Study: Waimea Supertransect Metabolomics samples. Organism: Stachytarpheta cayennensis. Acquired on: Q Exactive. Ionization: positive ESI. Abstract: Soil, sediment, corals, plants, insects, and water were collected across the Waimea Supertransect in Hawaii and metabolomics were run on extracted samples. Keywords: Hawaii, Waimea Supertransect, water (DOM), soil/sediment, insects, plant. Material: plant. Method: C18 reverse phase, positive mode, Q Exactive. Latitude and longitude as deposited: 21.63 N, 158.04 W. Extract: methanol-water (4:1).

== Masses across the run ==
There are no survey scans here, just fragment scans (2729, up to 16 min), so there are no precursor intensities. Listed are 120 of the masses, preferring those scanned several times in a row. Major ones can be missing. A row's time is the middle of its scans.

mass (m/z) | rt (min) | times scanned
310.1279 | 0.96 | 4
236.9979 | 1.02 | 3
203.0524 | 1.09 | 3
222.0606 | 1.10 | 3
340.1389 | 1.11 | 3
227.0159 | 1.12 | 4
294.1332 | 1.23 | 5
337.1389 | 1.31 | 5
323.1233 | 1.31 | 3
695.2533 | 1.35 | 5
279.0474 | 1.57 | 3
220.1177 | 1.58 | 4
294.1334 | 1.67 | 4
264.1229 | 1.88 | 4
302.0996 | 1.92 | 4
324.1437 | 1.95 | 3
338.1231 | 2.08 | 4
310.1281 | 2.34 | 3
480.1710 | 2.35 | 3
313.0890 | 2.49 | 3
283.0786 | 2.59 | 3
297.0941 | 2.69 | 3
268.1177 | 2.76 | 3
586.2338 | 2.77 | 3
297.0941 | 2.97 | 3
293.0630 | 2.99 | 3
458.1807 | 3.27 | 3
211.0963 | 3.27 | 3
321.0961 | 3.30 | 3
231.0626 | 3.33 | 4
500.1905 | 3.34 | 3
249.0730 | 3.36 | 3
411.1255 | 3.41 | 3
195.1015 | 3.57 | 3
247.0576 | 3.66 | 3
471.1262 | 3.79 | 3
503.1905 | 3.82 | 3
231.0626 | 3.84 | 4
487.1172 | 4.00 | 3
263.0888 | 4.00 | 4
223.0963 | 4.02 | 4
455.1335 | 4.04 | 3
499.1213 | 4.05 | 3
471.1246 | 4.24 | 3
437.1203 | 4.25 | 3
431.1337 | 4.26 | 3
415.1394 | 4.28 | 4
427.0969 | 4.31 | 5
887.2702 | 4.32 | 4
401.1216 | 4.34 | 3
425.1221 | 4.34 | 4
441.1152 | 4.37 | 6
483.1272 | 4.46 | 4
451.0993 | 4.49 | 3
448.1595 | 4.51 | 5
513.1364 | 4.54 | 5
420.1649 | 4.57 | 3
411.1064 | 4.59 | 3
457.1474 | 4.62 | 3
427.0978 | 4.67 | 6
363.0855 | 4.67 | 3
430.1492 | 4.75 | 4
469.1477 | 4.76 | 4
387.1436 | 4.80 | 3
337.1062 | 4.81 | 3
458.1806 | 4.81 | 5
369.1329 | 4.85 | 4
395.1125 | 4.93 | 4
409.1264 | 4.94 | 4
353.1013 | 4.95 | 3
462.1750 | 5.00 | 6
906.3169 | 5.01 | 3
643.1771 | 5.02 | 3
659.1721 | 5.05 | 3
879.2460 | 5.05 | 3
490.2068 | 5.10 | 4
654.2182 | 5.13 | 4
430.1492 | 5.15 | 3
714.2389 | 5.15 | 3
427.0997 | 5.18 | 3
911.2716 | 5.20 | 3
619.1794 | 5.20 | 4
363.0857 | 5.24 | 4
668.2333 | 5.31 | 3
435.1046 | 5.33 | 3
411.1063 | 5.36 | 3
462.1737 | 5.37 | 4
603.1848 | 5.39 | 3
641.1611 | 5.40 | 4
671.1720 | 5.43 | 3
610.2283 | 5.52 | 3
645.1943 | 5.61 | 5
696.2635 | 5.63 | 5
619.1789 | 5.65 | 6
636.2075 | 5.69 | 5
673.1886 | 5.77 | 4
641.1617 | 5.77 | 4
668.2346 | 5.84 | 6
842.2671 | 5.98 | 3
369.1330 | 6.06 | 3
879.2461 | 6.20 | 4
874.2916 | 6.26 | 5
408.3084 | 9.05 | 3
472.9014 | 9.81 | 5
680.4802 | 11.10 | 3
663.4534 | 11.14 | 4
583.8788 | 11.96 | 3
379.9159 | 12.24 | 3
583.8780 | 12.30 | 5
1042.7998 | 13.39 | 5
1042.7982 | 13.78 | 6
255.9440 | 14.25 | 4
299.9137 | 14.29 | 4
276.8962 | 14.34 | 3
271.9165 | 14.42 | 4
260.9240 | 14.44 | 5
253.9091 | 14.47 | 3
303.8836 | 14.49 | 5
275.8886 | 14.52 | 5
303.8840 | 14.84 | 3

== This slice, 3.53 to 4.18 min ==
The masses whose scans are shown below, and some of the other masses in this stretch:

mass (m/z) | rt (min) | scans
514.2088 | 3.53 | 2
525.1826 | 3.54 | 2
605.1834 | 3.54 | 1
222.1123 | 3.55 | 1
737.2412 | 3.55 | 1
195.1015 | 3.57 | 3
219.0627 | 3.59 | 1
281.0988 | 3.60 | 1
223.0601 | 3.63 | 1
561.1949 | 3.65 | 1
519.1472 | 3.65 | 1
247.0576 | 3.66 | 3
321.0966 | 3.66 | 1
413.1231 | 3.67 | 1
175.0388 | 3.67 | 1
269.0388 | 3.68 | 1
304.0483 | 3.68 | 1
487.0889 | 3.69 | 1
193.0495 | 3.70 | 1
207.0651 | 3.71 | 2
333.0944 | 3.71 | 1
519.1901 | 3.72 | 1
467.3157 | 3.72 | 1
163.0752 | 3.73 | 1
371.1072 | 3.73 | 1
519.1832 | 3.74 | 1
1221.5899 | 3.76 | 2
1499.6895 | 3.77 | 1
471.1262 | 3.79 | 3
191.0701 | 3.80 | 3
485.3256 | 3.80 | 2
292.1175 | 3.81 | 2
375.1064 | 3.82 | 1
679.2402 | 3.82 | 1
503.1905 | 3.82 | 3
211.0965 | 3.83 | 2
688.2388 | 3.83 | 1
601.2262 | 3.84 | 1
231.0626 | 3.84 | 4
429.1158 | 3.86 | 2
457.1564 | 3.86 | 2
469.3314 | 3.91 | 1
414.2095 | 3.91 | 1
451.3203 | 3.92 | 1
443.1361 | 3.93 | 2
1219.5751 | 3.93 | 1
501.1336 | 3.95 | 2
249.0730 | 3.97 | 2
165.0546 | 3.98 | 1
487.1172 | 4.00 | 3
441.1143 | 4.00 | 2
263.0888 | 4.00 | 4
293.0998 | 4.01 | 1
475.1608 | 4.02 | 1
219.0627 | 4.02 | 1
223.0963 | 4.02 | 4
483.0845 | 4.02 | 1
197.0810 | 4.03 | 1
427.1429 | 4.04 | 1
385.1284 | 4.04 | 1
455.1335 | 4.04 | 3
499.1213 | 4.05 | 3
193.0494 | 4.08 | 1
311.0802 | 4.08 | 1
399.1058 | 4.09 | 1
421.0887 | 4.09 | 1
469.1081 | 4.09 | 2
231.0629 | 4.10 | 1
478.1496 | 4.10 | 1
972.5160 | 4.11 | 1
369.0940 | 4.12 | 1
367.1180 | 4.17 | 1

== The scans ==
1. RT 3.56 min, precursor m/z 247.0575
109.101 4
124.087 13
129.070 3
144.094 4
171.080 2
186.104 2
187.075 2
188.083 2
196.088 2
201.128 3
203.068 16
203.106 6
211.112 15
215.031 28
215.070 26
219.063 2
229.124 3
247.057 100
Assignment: Ion C11H12NaO5+, likely [M+Na]+ of C11H12O5; structure open.

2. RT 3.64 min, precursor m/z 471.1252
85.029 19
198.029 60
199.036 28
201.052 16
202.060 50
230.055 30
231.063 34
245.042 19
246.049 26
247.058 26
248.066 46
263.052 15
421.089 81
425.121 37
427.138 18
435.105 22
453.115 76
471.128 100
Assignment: Ion C22H24NaO10+, likely [M+Na]+ of C22H24O10; structure open.
Fragment ions: 85.029 C4H5O2+ | 198.029 C10H7NaO3+• | 199.036 C10H8NaO3+ | 201.052 C10H10NaO3+ | 202.060 C10H11NaO3+• | 230.055 C11H11NaO4+• | 231.063 C11H12NaO4+ | 245.042 C11H10NaO5+ | 247.058 C11H12NaO5+ | 248.066 C11H13NaO5+• | 263.052 C11H12NaO6+ | 425.121 C21H22NaO8+ (loss of CH2O2) | 427.138 C21H24NaO8+ (loss of CO2) | 471.128 precursor

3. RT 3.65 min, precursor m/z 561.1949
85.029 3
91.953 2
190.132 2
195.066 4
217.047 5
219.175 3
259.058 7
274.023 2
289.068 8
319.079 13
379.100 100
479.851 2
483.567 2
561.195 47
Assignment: Ion C26H34NaO12+, likely [M+Na]+ of C26H34O12; structure open.
Fragment ions: 217.047 C10H10NaO4+ | 259.058 C12H12NaO5+ | 289.068 C13H14NaO6+ | 319.079 C14H16NaO7+ | 379.100 C16H20NaO9+ | 561.195 precursor

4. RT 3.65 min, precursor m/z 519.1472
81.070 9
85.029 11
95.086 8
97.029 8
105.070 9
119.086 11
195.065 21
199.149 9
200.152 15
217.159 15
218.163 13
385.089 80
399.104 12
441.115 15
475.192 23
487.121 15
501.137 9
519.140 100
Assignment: Precursor loses H2O to 501.137. Low-mass fragments fit 119.086 C9H11+, 105.070 C8H9+, 97.029 C5H5O2+, 95.086 C7H11+, 85.029 C4H5O2+, 81.070 C6H9+. Formula: undetermined. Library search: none.

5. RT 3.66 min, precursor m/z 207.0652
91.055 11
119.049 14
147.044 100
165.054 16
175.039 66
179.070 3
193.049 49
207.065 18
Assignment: The ion is C11H11O4+.
Fragment ions: 91.055 C7H7+ | 119.049 C8H7O+ (loss of C3H4O3) | 147.044 C9H7O2+ (loss of C2H4O2) | 165.054 C9H9O3+ (loss of C2H2O) | 175.039 C10H7O3+ (loss of CH4O) | 193.049 C10H9O4+ (loss of CH2) | 207.065 precursor

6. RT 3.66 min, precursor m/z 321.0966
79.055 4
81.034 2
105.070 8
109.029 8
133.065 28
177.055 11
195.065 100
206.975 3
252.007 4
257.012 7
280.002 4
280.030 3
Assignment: The ion is C16H17O7+.
Fragment ions: 105.070 C8H9+ | 109.029 C6H5O2+ | 133.065 C9H9O+ | 177.055 C10H9O3+ | 195.065 C10H11O4+

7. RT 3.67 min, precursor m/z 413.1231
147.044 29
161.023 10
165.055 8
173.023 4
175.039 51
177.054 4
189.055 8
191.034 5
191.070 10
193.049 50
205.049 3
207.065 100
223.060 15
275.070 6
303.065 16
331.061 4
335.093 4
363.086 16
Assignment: Ion formula probably C22H21O8+.
Fragment ions: 147.044 C9H7O2+ | 161.023 C9H5O3+ | 165.055 C9H9O3+ | 175.039 C10H7O3+ | 189.055 C11H9O3+ | 191.034 C10H7O4+ | 191.070 C11H11O3+ | 193.049 C10H9O4+ | 207.065 C11H11O4+ | 223.060 C11H11O5+ | 303.065 C19H11O4+ | 335.093 C20H15O5+ (loss of C2H6O3)

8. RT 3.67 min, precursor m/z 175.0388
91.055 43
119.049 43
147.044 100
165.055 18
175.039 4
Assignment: The ion is C10H7O3+.
Fragment ions: 91.055 C7H7+ (loss of C3O3) | 119.049 C8H7O+ (loss of C2O2) | 147.044 C9H7O2+ (loss of CO) | 175.039 precursor

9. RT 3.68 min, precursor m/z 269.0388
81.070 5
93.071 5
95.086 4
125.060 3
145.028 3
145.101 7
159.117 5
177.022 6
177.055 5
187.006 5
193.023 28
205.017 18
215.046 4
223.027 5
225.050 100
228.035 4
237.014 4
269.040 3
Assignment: Appears at about the same time as scan 1, and together they fit one molecule, C11H12O5, as [M+Na]+ there and [M+2Na-H]+ here. Without that clue: Likely calcium adduct ion: CaC10H15NO3S+.

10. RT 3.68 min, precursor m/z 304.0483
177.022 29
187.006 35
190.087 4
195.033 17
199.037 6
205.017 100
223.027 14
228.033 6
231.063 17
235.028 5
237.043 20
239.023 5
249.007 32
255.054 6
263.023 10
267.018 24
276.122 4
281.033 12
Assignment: Formula candidates: C11H14NO7S+, score 0.47. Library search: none.

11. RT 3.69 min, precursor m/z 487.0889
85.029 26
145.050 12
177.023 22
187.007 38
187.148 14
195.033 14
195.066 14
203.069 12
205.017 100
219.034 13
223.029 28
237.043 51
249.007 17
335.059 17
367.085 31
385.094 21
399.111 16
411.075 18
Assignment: Low-mass fragments fit 145.050 C6H9O4+, 85.029 C4H5O2+. Formula: undetermined. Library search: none.

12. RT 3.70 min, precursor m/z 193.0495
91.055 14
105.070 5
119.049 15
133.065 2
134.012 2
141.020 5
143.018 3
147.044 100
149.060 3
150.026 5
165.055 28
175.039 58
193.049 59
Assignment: The ion is C10H9O4+.
Fragment ions: 91.055 C7H7+ | 105.070 C8H9+ (loss of C2O4) | 119.049 C8H7O+ (loss of C2H2O3) | 147.044 C9H7O2+ (loss of CH2O2) | 165.055 C9H9O3+ (loss of CO) | 175.039 C10H7O3+ (loss of H2O) | 193.049 precursor

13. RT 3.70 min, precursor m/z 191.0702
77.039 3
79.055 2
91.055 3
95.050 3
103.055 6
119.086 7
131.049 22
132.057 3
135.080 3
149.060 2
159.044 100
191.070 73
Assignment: The ion is C11H11O3+.
Fragment ions: 103.055 C8H7+ (loss of C3H4O3) | 119.086 C9H11+ (loss of C2O3) | 131.049 C9H7O+ (loss of C2H4O2) | 159.044 C10H7O2+ (loss of CH4O) | 191.070 precursor

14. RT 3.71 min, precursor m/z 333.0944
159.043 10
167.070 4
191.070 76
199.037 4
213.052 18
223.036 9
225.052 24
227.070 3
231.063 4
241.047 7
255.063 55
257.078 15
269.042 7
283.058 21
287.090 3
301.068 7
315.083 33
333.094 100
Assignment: Ion C15H18NaO7+, likely [M+Na]+ of C15H18O7; structure open.
Fragment ions: 167.070 C9H11O3+ | 191.070 C11H11O3+ | 199.037 C10H8NaO3+ | 213.052 C11H10NaO3+ | 225.052 C12H10NaO3+ | 227.070 C14H11O3+ | 231.063 C11H12NaO4+ | 255.063 C13H12NaO4+ (loss of C2H6O3) | 287.090 C14H16NaO5+ (loss of CH2O2) | 333.094 precursor

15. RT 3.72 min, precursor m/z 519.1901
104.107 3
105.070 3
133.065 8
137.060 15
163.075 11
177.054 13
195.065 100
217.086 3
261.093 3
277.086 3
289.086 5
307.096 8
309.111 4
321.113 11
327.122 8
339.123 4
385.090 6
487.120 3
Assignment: Formula candidates: C24H31N4O7S+, score 0.10. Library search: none.

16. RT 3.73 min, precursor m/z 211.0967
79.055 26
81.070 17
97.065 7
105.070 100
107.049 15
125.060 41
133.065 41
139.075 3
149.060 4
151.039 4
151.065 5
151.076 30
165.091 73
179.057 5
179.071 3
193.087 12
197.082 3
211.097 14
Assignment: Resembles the [M+H]+ spectrum of 1-acetyl-2,4-dimethoxybenzene (COc1ccc(C(C)=O)c(OC)c1, m/z 181.0859); the precursor differs by +CH2O. So [M+H]+ of C11H14O4. Treat the relationship as a lead only.
Fragment ions: 79.055 C6H7+ | 105.070 C8H9+ | 107.049 C7H7O+ | 125.060 C7H9O2+ (loss of C4H6O2) | 133.065 C9H9O+ (loss of C2H6O3) | 139.075 C8H11O2+ (loss of C3H4O2) | 149.060 C9H9O2+ (loss of C2H6O2) | 151.039 C8H7O3+ (loss of C3H8O) | 151.076 C9H11O2+ (loss of C2H4O2) | 165.091 C10H13O2+ (loss of CH2O2) | 193.087 C11H13O3+ (loss of H2O) | 211.097 precursor

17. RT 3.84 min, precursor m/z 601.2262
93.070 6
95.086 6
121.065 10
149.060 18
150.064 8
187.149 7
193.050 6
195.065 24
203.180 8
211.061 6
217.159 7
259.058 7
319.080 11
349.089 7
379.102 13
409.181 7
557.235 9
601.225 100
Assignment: Ion C29H38NaO12+, likely [M+Na]+ of C29H38O12; structure open. This scan alone may not settle the call.
Fragment ions: 93.070 C7H9+ | 95.086 C7H11+ | 121.065 C8H9O+ | 149.060 C9H9O2+ | 187.149 C14H19+ | 193.050 C10H9O4+ | 195.065 C10H11O4+ | 203.180 C15H23+ | 211.061 C10H11O5+ | 217.159 C15H21O+ | 259.058 C12H12NaO5+ | 319.080 C14H16NaO7+ | 349.089 C15H18NaO8+ | 379.102 C16H20NaO9+ | 409.181 C28H25O3+ | 557.235 C28H38NaO10+ (loss of CO2) | 601.225 precursor

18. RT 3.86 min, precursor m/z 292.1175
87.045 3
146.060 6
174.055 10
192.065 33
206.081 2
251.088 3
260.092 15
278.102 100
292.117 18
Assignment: Ion C15H18NO5+, likely [M+H]+ of C15H17NO5; structure open.
Fragment ions: 146.060 C9H8NO+ | 174.055 C10H8NO2+ | 192.065 C10H10NO3+ | 260.092 C14H14NO4+ (loss of CH4O) | 278.102 C14H16NO5+ (loss of CH2) | 292.117 precursor

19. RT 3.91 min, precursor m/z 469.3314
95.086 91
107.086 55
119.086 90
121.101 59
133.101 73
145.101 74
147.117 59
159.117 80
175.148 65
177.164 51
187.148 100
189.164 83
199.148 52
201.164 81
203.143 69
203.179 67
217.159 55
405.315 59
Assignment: The ion is C30H45O4+. Class: Prenol lipids.
Fragment ions: 95.086 C7H11+ | 107.086 C8H11+ | 119.086 C9H11+ | 121.101 C9H13+ | 133.101 C10H13+ | 145.101 C11H13+ | 147.117 C11H15+ | 159.117 C12H15+ | 175.148 C13H19+ | 177.164 C13H21+ | 187.148 C14H19+ | 189.164 C14H21+ | 199.148 C15H19+ | 201.164 C15H21+ | 203.143 C14H19O+ | 203.179 C15H23+ | 217.159 C15H21O+

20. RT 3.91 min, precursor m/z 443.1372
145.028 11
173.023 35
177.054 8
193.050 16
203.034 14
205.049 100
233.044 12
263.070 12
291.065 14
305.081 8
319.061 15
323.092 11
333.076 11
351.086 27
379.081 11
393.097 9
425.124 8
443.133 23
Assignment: Reads as metal adduct ion.

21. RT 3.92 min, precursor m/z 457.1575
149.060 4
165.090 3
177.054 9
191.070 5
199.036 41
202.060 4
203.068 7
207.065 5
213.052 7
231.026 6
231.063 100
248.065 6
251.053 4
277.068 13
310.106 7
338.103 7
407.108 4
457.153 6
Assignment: Formula: undetermined. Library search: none.

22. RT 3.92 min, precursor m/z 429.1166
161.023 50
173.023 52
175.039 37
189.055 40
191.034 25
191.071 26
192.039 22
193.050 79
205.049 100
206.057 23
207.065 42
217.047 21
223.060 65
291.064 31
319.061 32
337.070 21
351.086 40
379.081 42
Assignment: Reads as metal adduct ion.

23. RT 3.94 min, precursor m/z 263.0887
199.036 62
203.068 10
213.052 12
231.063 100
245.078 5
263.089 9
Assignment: Ion formula probably C12H16NaO5+. May be an in-source fragment.
Fragment ions: 203.068 C10H12NaO3+ (loss of C2H4O2) | 231.063 C11H12NaO4+ (loss of CH4O) | 245.078 C12H14NaO4+ (loss of H2O) | 263.089 precursor

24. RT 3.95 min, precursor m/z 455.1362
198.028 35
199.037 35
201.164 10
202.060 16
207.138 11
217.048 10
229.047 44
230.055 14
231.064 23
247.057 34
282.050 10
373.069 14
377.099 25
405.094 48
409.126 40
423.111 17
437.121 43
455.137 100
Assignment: Precursor loses CH4O to 423.111. Formula: undetermined. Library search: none.

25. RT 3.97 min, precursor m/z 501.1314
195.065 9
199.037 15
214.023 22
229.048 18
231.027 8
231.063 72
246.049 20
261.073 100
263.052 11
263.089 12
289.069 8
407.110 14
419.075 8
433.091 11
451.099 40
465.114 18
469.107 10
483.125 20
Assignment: Precursor loses CH4O to 469.107. Formula: undetermined. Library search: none.

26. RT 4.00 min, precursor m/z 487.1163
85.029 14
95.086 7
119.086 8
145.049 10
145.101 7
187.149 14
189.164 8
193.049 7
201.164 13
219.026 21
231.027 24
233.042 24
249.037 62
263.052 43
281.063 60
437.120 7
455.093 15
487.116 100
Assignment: Low-mass fragments fit 119.086 C9H11+, 95.086 C7H11+, 85.029 C4H5O2+. Formula candidates: C17H24N2NaO13+, score 0.13. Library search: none.

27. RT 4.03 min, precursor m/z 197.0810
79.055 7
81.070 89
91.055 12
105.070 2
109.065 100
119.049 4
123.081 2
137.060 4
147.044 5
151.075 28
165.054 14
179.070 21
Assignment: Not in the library, but it fragments like Terrein (CCCC1CC(=O)C(=O)C1=O) offset by +42.0106 = +C2H2O. So [M+H]+ of C10H12O4. The formula is firmer than the structure.
Fragment ions: 79.055 C6H7+ | 81.070 C6H9+ | 91.055 C7H7+ | 109.065 C7H9O+ (loss of C3H4O3) | 119.049 C8H7O+ (loss of C2H6O3) | 123.081 C8H11O+ (loss of C2H2O3) | 137.060 C8H9O2+ (loss of C2H4O2) | 151.075 C9H11O2+ (loss of CH2O2) | 179.070 C10H11O3+ (loss of H2O)

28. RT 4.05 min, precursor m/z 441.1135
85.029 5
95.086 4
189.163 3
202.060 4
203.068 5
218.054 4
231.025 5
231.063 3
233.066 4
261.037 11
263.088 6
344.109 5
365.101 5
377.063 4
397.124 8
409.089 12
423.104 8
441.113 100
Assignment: Precursor loses H2O to 423.104, CH4O to 409.089, CO2 to 397.124. Low-mass fragments fit 95.086 C7H11+, 85.029 C4H5O2+. Formula: undetermined. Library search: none.

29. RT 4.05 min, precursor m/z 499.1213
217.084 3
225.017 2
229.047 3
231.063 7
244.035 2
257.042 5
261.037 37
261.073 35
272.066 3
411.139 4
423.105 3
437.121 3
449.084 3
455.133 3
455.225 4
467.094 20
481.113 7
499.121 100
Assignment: Ion formula probably C23H24NaO11+.
Fragment ions: 217.084 C11H14NaO3+ | 225.017 C11H6NaO4+ | 229.047 C11H10NaO4+ | 231.063 C11H12NaO4+ | 257.042 C12H10NaO5+ | 261.037 C11H10NaO6+ | 261.073 C12H14NaO5+ | 423.105 C21H20NaO8+ (loss of C2H4O3) | 437.121 C22H22NaO8+ (loss of CH2O3) | 455.133 C22H24NaO9+ (loss of CO2) | 499.121 precursor

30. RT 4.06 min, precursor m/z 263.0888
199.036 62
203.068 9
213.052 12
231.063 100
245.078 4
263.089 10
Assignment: Precursor loses CH4O to 231.063. Formula: undetermined. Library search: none.

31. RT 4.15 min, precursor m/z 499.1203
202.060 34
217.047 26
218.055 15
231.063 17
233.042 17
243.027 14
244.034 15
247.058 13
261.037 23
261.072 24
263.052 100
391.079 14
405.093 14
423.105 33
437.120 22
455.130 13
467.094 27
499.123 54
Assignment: Ion formula probably C23H24NaO11+. This scan alone may not settle the call.
Fragment ions: 202.060 C10H11NaO3+• | 217.047 C10H10NaO4+ | 218.055 C10H11NaO4+• | 231.063 C11H12NaO4+ | 233.042 C10H10NaO5+ | 243.027 C11H8NaO5+ | 244.034 C11H9NaO5+• | 247.058 C11H12NaO5+ | 261.037 C11H10NaO6+ | 263.052 C11H12NaO6+ | 391.079 C20H16NaO7+ | 423.105 C21H20NaO8+ (loss of C2H4O3) | 437.120 C22H22NaO8+ (loss of CH2O3) | 499.123 precursor

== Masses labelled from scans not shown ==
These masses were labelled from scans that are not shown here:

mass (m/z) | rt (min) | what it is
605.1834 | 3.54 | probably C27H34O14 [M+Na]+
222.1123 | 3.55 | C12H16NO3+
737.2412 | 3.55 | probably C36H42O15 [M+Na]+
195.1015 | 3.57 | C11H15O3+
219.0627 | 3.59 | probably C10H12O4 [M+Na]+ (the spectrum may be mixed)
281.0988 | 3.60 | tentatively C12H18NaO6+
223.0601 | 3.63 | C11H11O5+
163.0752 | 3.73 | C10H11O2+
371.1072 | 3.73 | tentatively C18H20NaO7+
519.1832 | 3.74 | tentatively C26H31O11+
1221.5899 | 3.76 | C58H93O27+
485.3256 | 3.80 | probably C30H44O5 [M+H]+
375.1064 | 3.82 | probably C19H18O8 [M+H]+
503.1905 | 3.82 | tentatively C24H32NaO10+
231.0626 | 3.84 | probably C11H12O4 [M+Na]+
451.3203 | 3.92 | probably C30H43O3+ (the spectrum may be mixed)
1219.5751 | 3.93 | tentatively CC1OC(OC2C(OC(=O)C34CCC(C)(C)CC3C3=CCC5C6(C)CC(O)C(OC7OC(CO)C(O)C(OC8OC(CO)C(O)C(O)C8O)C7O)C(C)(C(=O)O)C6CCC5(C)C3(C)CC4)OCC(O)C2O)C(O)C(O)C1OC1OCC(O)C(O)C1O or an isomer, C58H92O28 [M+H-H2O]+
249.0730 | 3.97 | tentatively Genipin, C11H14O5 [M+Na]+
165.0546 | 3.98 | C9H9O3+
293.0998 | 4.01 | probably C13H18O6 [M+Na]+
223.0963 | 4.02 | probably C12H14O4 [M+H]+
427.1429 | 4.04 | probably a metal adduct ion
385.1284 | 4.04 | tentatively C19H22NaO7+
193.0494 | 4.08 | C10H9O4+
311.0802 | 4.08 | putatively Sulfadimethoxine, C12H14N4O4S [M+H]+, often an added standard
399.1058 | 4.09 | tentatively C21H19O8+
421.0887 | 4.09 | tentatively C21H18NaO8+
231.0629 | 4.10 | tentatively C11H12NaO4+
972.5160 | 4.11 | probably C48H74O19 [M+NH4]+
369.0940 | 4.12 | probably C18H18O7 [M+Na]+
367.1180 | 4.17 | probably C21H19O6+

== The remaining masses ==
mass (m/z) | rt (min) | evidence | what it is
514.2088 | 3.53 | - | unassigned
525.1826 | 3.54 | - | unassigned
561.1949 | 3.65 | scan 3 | probably C26H34O12 [M+Na]+
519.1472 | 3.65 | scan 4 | unassigned
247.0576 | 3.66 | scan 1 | probably C11H12O5 [M+Na]+
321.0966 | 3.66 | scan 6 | C16H17O7+
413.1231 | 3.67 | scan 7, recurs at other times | tentatively C22H21O8+ (perhaps background, or a peak's tail)
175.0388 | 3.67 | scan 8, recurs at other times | C10H7O3+ (perhaps background, or a peak's tail)
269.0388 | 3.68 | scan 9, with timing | probably [M+2Na-H]+ of the molecule that gives 247.0576 (C11H12O5)
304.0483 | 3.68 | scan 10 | unassigned
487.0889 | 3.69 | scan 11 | unassigned
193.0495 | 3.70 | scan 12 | C10H9O4+
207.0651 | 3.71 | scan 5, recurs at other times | C11H11O4+ (perhaps background, or a peak's tail)
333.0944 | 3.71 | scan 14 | probably C15H18O7 [M+Na]+
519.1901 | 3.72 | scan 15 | unassigned
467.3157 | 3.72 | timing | probably [M+H-H2O]+ of the molecule that gives 485.3256 (C30H44O5)
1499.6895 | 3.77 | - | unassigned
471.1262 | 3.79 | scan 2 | probably C22H24O10 [M+Na]+
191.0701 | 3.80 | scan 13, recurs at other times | C11H11O3+ (perhaps background, or a peak's tail)
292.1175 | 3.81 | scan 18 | probably C15H17NO5 [M+H]+
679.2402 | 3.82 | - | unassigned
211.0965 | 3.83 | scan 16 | probably C11H14O4 [M+H]+
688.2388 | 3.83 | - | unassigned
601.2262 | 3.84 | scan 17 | probably C29H38O12 [M+Na]+
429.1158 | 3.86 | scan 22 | probably a metal adduct ion
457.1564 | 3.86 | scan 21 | unassigned
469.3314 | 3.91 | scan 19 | C30H45O4+
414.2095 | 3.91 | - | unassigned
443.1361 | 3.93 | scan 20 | probably a metal adduct ion
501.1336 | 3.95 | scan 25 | unassigned
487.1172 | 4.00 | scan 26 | unassigned
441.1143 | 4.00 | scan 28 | unassigned
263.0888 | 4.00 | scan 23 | tentatively C12H16NaO5+
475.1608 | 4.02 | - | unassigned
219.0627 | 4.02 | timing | probably [M+Na]+ of the molecule that gives 197.0810 (C10H12O4)
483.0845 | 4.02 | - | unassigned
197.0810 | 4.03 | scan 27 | probably C10H12O4 [M+H]+
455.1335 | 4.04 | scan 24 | unassigned
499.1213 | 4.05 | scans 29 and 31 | tentatively C23H24NaO11+
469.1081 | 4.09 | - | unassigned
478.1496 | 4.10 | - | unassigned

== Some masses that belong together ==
- At 3.66 min, 2 masses probably come from one molecule, C11H12O5: 247.0576 [M+Na]+ and 269.0388 [M+2Na-H]+.
- At 3.80 min, 2 masses probably come from one molecule, C30H44O5: 485.3256 [M+H]+ and 467.3157 [M+H-H2O]+.
- At 4.03 min, 2 masses probably come from one molecule, C10H12O4: 197.0810 [M+H]+ and 219.0627 [M+Na]+.